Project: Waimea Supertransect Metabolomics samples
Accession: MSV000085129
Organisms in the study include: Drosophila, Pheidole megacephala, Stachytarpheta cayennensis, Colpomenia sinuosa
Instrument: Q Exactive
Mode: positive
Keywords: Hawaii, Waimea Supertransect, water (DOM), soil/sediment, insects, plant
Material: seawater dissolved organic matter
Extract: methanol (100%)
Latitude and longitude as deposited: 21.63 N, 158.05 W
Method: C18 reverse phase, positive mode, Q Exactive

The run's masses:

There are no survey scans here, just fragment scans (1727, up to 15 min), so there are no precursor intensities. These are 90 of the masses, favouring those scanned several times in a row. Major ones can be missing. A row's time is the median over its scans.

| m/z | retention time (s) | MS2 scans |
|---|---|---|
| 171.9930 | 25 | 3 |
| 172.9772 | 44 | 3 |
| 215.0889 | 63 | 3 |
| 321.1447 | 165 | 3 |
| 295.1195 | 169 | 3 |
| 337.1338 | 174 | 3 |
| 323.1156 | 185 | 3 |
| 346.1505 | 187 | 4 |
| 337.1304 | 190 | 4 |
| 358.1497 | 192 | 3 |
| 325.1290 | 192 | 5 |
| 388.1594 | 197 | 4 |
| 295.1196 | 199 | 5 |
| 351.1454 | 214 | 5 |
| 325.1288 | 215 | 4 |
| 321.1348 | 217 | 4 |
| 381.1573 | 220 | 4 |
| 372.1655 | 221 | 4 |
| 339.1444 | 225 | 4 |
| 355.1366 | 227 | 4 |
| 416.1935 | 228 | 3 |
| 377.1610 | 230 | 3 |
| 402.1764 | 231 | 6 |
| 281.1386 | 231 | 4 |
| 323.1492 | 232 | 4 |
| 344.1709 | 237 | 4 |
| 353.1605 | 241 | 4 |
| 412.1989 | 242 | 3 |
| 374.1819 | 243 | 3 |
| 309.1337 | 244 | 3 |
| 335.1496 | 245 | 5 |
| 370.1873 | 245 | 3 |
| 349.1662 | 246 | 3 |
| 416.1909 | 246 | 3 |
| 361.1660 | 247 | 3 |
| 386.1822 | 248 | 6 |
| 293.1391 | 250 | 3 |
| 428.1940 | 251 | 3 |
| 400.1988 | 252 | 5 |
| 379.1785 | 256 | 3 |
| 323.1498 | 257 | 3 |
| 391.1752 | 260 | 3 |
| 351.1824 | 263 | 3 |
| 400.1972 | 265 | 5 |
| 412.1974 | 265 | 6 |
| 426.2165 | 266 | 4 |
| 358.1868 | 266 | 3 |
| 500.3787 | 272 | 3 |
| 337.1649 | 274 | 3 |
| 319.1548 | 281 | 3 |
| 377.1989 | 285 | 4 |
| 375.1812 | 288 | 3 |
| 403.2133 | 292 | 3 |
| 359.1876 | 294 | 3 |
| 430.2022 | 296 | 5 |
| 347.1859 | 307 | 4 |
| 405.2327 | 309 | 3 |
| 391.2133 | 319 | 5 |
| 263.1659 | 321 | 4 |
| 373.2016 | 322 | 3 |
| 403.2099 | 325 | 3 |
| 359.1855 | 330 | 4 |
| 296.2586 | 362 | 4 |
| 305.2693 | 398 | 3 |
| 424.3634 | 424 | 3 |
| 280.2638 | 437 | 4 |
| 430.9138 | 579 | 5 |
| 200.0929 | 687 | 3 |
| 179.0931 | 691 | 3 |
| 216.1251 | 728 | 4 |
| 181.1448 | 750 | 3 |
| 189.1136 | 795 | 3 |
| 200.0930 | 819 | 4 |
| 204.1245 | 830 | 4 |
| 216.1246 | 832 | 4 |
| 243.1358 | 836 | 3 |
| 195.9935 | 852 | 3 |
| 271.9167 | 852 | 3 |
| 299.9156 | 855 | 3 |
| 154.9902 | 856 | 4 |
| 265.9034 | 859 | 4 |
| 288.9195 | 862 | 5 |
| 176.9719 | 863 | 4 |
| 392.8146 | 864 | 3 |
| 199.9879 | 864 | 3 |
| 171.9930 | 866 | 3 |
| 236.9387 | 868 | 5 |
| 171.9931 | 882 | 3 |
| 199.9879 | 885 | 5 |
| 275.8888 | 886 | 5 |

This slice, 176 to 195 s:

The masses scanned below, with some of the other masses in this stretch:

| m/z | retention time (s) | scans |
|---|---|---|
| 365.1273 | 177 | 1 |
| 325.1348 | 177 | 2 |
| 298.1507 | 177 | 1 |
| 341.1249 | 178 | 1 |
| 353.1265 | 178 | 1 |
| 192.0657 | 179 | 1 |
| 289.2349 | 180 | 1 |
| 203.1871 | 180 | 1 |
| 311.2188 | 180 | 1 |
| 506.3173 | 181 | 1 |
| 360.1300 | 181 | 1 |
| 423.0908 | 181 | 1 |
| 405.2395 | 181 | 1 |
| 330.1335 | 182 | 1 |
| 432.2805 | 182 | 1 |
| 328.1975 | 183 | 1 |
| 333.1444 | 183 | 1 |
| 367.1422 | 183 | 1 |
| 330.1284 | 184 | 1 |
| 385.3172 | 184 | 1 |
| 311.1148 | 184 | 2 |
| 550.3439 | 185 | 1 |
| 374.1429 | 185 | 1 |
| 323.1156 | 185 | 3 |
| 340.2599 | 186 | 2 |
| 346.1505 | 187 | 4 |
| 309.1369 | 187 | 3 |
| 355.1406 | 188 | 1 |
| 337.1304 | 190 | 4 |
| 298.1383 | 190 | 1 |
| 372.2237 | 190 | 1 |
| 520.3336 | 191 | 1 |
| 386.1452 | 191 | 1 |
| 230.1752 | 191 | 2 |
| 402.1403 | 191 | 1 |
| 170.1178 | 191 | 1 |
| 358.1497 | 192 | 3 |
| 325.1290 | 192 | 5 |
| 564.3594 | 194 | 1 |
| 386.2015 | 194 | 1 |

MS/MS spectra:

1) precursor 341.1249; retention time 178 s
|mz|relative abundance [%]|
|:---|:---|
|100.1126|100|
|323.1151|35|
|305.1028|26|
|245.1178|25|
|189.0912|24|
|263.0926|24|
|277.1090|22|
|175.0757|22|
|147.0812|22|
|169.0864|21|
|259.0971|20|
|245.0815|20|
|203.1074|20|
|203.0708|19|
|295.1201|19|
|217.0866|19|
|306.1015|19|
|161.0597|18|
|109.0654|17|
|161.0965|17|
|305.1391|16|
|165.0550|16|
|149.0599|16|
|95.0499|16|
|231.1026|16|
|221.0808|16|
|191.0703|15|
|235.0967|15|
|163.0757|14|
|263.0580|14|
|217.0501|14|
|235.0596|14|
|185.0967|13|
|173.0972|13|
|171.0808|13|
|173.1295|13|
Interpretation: Reads as calcium adduct ion (CaC13H26O6Na+).

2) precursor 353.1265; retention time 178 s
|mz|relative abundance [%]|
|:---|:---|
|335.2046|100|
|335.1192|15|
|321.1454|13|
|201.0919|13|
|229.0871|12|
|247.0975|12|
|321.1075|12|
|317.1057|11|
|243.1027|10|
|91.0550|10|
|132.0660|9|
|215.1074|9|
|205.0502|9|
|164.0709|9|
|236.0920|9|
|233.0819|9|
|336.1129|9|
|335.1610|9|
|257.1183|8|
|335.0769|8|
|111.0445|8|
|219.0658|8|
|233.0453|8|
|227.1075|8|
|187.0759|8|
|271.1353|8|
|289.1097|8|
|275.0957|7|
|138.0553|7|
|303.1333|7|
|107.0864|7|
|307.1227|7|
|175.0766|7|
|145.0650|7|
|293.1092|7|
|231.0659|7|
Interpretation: Precursor loses 2 H2O to 317.1057. Fragments with one fitting formula: 132.0660 C5H10NO3+, 107.0864 C8H11+, 91.0550 C7H7+.

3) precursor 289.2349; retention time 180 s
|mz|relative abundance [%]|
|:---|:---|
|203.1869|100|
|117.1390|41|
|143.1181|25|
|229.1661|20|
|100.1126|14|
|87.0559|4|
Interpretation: Ion C12H29N6O2+, likely [M+H]+ of C12H28N6O2; structure open.
Fragment ions: m/z 100.1126 C6H14N+ | m/z 117.1390 C6H17N2+ | m/z 143.1181 C7H15N2O+ | m/z 203.1869 C9H23N4O+ | m/z 229.1661 C10H21N4O2+
Candidates for C12H28N6O2 [M+H]+, with the chance of each: CN(C)NC(=O)NCCCCCCNC(=O)NN(C)C, p=42% | NCCNC(=O)NCCCCCCNC(=O)NCCN, p=20% | something else, p=38%

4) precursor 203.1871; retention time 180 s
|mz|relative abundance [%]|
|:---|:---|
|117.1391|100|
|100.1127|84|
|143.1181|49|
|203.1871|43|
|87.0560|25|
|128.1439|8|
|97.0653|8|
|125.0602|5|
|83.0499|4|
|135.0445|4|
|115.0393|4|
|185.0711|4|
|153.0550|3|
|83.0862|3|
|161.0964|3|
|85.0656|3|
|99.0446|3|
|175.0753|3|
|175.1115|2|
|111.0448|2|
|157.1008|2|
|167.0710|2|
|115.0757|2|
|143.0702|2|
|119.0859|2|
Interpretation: Ion C9H23N4O+, likely [M+H]+ of C9H22N4O; structure open.
Fragment ions: m/z 83.0499 C5H7O+ | m/z 87.0560 C3H7N2O+ | m/z 97.0653 C6H9O+ | m/z 100.1127 C6H14N+ | m/z 117.1391 C6H17N2+ | m/z 128.1439 C8H18N+ | m/z 143.1181 C7H15N2O+ | m/z 203.1871 precursor

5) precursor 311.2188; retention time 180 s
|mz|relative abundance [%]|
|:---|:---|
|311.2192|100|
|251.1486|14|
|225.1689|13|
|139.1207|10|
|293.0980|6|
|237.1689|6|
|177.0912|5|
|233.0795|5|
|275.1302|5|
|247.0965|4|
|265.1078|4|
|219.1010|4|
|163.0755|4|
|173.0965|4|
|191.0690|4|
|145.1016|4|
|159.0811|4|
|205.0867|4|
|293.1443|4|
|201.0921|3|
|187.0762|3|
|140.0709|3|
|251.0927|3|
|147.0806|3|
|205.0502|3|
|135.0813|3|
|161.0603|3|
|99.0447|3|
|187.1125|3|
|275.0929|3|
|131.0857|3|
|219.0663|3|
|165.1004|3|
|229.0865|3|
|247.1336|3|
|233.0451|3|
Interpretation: Tentative composition C12H28N6NaO2+. Another ion of the same compound would help confirm this.

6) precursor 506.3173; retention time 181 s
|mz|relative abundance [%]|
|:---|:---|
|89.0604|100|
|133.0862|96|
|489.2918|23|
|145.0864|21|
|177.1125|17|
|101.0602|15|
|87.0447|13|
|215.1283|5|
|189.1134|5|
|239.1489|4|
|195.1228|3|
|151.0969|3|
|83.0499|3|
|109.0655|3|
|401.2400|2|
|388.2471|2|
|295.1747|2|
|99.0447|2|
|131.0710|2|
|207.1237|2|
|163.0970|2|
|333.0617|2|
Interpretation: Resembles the [M+NH4]+ spectrum of undecaethylene glycol (OCCOCCOCCOCCOCCOCCOCCOCCOCCOCCOCCO, m/z 520.3328); the precursor differs by -CH2. So [M+NH4]+ of C21H44O12. The scaffold is a hypothesis.
Fragment ions: m/z 87.0447 C4H7O2+ | m/z 89.0604 C4H9O2+ | m/z 131.0710 C6H11O3+ | m/z 133.0862 C6H13O3+ | m/z 163.0970 C7H15O4+ | m/z 177.1125 C8H17O4+ | m/z 207.1237 C9H19O5+ | m/z 489.2918 C21H45O12+

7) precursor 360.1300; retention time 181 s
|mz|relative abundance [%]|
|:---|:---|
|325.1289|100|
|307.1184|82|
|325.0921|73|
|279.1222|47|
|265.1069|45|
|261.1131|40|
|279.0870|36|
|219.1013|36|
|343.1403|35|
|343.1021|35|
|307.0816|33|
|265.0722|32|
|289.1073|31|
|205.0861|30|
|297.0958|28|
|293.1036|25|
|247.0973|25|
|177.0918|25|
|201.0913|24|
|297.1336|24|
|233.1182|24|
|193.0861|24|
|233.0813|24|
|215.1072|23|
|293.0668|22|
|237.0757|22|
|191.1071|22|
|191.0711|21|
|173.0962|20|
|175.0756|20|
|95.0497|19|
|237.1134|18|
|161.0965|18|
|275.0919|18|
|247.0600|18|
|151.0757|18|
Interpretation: Ion C15H22NO9+, likely [M+NH4]+ of C15H18O9; structure open.
Fragment ions: m/z 95.0497 C6H7O+ | m/z 151.0757 C9H11O2+ | m/z 161.0965 C11H13O+ | m/z 173.0962 C12H13O+ | m/z 175.0756 C11H11O2+ | m/z 177.0918 C11H13O2+ | m/z 191.0711 C11H11O3+ | m/z 191.1071 C12H15O2+ | m/z 193.0861 C11H13O3+ | m/z 201.0913 C13H13O2+ | m/z 205.0861 C12H13O3+ | m/z 215.1072 C14H15O2+ | m/z 219.1013 C13H15O3+ | m/z 233.0813 C13H13O4+ | m/z 233.1182 C14H17O3+ | m/z 237.0757 C12H13O5+ | m/z 237.1134 C13H17O4+ | m/z 247.0600 C13H11O5+ | m/z 247.0973 C14H15O4+ | m/z 265.0722 C13H13O6+ | m/z 265.1069 C14H17O5+ | m/z 279.0870 C14H15O6+ | m/z 293.0668 C14H13O7+ | m/z 307.0816 C15H15O7+ | m/z 325.0921 C15H17O8+ | m/z 343.1021 C15H19O9+

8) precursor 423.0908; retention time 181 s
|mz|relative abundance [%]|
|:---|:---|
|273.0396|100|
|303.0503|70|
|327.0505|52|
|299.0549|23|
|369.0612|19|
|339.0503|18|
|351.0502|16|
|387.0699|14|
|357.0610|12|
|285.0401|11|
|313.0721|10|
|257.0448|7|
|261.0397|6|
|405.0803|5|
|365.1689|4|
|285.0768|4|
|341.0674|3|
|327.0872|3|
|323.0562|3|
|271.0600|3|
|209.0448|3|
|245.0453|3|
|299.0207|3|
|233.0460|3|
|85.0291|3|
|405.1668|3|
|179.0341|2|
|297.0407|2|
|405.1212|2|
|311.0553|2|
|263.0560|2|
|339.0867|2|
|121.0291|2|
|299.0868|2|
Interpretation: Putatively Mangiferin (C19H18O11, [M+H]+): O=c1c2cc(O)c(O)cc2oc2cc(O)c(C3OC(CO)C(O)C(O)C3O)c(O)c12 The spectrum does not separate it from 2-C-beta-Glucofuranosylmangiferin (O=c1c2cc(O)c(O)cc2oc2cc(O)c(C3OC(C(O)CO)C(O)C3O)c(O)c12).
Fragment ions: m/z 257.0448 C14H9O5+ | m/z 261.0397 C13H9O6+ | m/z 271.0600 C15H11O5+ | m/z 273.0396 C14H9O6+ | m/z 285.0401 C15H9O6+ | m/z 297.0407 C16H9O6+ | m/z 299.0549 C16H11O6+ | m/z 303.0503 C15H11O7+ | m/z 311.0553 C17H11O6+ | m/z 313.0721 C17H13O6+ | m/z 323.0562 C18H11O6+ | m/z 327.0505 C17H11O7+ | m/z 339.0503 C18H11O7+ | m/z 351.0502 C19H11O7+ | m/z 357.0610 C18H13O8+ | m/z 369.0612 C19H13O8+

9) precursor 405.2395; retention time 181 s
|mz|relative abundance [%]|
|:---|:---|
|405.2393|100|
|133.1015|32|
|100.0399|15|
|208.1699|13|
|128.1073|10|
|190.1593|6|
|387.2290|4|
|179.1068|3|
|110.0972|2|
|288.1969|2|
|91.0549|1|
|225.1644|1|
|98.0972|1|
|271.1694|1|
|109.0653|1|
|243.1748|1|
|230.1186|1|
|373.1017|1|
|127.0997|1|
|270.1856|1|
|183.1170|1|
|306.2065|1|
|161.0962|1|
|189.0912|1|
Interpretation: Tentative composition C22H33N2O5+.
Fragment ions: m/z 91.0549 C7H7+ | m/z 100.0399 C4H6NO2+ | m/z 110.0972 C7H12N+ | m/z 128.1073 C7H14NO+ | m/z 133.1015 C10H13+ | m/z 179.1068 C11H15O2+ | m/z 190.1593 C13H20N+ | m/z 208.1699 C13H22NO+ | m/z 288.1969 C18H26NO2+ | m/z 387.2290 C22H31N2O4+ | m/z 405.2393 precursor

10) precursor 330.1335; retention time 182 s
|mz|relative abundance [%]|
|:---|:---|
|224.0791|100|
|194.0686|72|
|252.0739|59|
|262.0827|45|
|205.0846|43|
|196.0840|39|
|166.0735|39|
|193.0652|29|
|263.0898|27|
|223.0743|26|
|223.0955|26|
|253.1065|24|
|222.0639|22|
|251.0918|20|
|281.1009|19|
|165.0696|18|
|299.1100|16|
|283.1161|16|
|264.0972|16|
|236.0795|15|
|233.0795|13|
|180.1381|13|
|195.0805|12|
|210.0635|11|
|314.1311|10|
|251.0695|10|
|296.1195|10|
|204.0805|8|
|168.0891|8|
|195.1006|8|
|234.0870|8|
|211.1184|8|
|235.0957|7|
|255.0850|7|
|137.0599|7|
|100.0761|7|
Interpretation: Tentative composition C18H20NO5+. A better scan would help confirm this. Some main peaks are unassigned, so the spectrum may be mixed.

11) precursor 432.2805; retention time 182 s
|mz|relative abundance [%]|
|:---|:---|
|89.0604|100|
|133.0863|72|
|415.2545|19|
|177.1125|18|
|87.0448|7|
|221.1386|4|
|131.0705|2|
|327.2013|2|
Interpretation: Likely Nonaethylene glycol, OCCOCCOCCOCCOCCOCCOCCOCCOCCO (C18H38O10, [M+NH4]+).
Fragment ions: m/z 87.0448 C4H7O2+ | m/z 89.0604 C4H9O2+ (piece *CCOCCO) | m/z 133.0863 C6H13O3+ (piece *CCOCCOCCO) | m/z 177.1125 C8H17O4+ (piece *CCOCCOCCOCCO) | m/z 415.2545 C18H39O10+
Candidates for C18H38O10 [M+NH4]+, with the chance of each: Nonaethylene glycol, OCCOCCOCCOCCOCCOCCOCCOCCOCCO, p=88% | something else, p=12%

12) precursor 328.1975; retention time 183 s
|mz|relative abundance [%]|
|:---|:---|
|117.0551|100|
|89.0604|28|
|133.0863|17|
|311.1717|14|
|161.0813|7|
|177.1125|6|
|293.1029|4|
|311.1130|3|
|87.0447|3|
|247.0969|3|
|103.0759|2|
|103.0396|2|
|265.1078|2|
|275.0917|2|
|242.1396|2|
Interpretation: [M+NH4]+ of C13H26O8; a weak lead is COC(=O)COCCOCCOCCOCCOCCO or something close to it.
Fragment ions: m/z 89.0604 C4H9O2+ | m/z 117.0551 C5H9O3+ | m/z 133.0863 C6H13O3+ | m/z 161.0813 C7H13O4+ | m/z 177.1125 C8H17O4+ | m/z 311.1717 C13H27O8+
Candidates for C13H26O8 [M+NH4]+, with the chance of each: COC(=O)COCCOCCOCCOCCOCCO, p=24% | something else, p=76%

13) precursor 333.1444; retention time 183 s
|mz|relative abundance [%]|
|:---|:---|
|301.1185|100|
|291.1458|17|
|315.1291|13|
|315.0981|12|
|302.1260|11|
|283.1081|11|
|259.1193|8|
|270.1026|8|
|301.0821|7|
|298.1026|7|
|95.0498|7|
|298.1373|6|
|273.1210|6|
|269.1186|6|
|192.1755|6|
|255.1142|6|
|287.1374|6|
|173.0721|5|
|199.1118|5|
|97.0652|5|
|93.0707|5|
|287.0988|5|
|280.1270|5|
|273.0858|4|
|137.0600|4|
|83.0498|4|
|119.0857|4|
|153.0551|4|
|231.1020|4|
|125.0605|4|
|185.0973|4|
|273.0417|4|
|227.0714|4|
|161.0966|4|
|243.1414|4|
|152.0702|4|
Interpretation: Precursor loses CH4O to 301.1185. Formula candidates: C17H21N2O5+, score 0.85. Top candidate: [M+H]+ of C17H20N2O5. If C17H21N2O5+: peaks explained: 301.1185 C16H17N2O4+, 283.1081 C16H15N2O3+, 255.1142 C15H15N2O2+, 231.1020 C14H15O3+, 199.1118 C14H15O+, 185.0973 C13H13O+, 173.0721 C10H9N2O+, 153.0551 C8H9O3+, 137.0600 C8H9O2+, 125.0605 C7H9O2+, 119.0857 C9H11+, 97.0652 C6H9O+, 95.0498 C6H7O+, 93.0707 C7H9+, 83.0498 C5H7O+.

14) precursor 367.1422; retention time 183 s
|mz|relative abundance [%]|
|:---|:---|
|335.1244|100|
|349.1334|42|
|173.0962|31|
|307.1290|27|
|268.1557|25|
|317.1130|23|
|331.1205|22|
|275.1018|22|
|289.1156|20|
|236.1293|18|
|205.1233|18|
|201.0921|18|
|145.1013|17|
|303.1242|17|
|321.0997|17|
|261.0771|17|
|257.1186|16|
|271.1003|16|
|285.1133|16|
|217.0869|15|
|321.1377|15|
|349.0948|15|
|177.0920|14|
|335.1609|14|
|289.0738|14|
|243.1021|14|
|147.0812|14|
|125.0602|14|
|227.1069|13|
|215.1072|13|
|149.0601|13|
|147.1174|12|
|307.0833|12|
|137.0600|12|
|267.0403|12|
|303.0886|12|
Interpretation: Precursor loses H2O to 349.1334, CH2O2 to 321.1377. Fragments with one fitting formula: 147.1174 C11H15+, 145.1013 C11H13+.

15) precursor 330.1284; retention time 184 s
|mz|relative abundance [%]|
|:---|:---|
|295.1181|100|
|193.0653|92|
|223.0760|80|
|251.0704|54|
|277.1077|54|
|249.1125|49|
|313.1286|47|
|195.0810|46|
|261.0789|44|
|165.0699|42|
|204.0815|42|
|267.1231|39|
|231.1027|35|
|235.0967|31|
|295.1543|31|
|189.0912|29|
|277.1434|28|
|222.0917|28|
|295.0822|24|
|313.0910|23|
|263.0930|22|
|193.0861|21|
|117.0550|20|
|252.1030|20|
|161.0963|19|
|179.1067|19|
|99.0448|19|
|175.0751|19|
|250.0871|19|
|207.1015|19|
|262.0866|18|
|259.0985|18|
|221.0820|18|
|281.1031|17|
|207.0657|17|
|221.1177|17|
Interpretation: Reads as calcium adduct ion (CaC13H26N2O3S+).

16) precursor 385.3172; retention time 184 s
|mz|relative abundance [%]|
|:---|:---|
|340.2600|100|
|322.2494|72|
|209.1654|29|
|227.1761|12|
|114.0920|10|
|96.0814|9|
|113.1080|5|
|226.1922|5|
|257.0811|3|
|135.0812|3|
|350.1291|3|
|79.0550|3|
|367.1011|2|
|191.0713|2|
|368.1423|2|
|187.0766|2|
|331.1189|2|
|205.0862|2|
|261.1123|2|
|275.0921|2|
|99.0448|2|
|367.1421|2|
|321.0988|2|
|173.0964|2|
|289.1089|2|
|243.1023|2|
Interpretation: Precursor loses C2H7N to 340.2600. Fragments with one fitting formula: 114.0920 C6H12NO+, 113.1080 C6H13N2+, 96.0814 C6H10N+. Formula candidates: C20H41N4O3+, score 0.27.

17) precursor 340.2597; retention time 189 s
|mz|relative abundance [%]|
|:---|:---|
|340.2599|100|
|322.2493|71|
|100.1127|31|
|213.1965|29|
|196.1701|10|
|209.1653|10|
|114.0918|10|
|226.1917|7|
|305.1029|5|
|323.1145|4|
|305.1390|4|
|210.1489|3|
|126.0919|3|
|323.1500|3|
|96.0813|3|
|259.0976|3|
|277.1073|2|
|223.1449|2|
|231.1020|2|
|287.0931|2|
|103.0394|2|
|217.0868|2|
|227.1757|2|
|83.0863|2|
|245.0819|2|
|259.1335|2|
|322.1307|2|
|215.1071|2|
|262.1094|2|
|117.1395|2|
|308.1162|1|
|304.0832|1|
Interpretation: Ion C18H34N3O3+, likely [M+H]+ of C18H33N3O3; structure open.
Fragment ions: m/z 100.1127 C6H14N+ | m/z 114.0918 C6H12NO+ | m/z 196.1701 C12H22NO+ | m/z 209.1653 C12H21N2O+ | m/z 210.1489 C12H20NO2+ | m/z 213.1965 C12H25N2O+ | m/z 226.1917 C12H24N3O+ | m/z 322.2493 C18H32N3O2+ | m/z 340.2599 precursor
Candidates for C18H33N3O3 [M+H]+, with the chance of each: O=C1CCCCCNC(=O)CCCCC(=O)NCCCCCCN1 (in silico), p=17% | O=C1CCCCCNC(=O)CCCCCNC(=O)CCCCCN1, p=12% | something else, p=71%

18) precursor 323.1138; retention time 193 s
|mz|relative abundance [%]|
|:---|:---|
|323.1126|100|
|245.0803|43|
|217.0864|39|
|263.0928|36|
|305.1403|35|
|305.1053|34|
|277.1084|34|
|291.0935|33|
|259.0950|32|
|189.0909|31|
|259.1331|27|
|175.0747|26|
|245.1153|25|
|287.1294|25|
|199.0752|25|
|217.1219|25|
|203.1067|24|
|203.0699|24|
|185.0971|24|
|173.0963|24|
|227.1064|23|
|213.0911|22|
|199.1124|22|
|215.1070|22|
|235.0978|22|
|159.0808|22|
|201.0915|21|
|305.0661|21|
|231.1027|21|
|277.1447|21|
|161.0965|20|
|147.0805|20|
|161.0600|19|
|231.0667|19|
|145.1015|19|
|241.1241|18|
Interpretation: Tentative composition C16H19O7+.
Fragment ions: m/z 145.1015 C11H13+ | m/z 147.0805 C10H11O+ | m/z 159.0808 C11H11O+ | m/z 161.0600 C10H9O2+ | m/z 161.0965 C11H13O+ | m/z 173.0963 C12H13O+ | m/z 185.0971 C13H13O+ | m/z 189.0909 C12H13O2+ | m/z 199.0752 C13H11O2+ | m/z 199.1124 C14H15O+ | m/z 201.0915 C13H13O2+ | m/z 203.1067 C13H15O2+ | m/z 213.0911 C14H13O2+ | m/z 215.1070 C14H15O2+ | m/z 217.0864 C13H13O3+ | m/z 227.1064 C15H15O2+ | m/z 231.0667 C13H11O4+ | m/z 231.1027 C14H15O3+ | m/z 235.0978 C13H15O4+ | m/z 263.0928 C14H15O5+ | m/z 277.1084 C15H17O5+ | m/z 323.1126 precursor

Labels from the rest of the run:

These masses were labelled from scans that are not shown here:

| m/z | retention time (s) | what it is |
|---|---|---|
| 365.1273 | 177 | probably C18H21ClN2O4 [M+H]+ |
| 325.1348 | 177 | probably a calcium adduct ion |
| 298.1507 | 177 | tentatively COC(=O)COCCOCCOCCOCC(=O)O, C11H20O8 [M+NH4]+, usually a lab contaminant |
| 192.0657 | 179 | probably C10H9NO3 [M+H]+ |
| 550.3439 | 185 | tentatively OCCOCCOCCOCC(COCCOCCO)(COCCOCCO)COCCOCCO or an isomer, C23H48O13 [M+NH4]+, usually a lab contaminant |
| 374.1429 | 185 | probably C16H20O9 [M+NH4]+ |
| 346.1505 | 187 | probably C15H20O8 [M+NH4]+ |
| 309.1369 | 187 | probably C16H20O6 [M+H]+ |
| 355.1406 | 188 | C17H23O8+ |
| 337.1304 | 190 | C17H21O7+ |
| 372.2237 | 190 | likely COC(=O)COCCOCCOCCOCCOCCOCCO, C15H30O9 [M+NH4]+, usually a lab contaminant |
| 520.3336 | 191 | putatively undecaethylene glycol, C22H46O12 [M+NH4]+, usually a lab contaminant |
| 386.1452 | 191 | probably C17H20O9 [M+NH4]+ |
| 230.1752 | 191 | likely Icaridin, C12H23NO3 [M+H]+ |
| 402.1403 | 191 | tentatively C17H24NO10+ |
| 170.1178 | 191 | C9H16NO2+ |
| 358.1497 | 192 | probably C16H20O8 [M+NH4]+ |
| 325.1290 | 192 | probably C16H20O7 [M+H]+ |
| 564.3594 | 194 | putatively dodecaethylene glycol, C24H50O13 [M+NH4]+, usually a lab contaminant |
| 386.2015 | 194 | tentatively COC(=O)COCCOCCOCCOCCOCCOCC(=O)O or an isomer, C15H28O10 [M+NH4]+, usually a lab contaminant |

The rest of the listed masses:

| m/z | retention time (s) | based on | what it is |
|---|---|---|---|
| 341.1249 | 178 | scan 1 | probably a calcium adduct ion |
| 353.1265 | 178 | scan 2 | unknown |
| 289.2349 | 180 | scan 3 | probably C12H28N6O2 [M+H]+ |
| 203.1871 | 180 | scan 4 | probably C9H22N4O [M+H]+ |
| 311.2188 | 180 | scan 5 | tentatively C12H28N6NaO2+ |
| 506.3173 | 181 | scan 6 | probably C21H44O12 [M+NH4]+ |
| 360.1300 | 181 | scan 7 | probably C15H18O9 [M+NH4]+ |
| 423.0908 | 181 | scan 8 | putatively Mangiferin or an isomer, C19H18O11 [M+H]+ |
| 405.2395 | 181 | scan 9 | tentatively C22H33N2O5+ |
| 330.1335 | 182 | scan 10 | tentatively C18H20NO5+ (the spectrum may be mixed) |
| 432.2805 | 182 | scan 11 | likely Nonaethylene glycol, C18H38O10 [M+NH4]+, usually a lab contaminant |
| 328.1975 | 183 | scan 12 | tentatively COC(=O)COCCOCCOCCOCCOCCO or an isomer, C13H26O8 [M+NH4]+, usually a lab contaminant |
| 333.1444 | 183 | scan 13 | unknown |
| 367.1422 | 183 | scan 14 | unknown |
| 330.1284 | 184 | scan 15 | probably a calcium adduct ion |
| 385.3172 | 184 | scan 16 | unknown |
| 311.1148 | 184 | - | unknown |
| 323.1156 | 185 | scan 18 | tentatively C16H19O7+ |
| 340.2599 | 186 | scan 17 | probably C18H33N3O3 [M+H]+ |
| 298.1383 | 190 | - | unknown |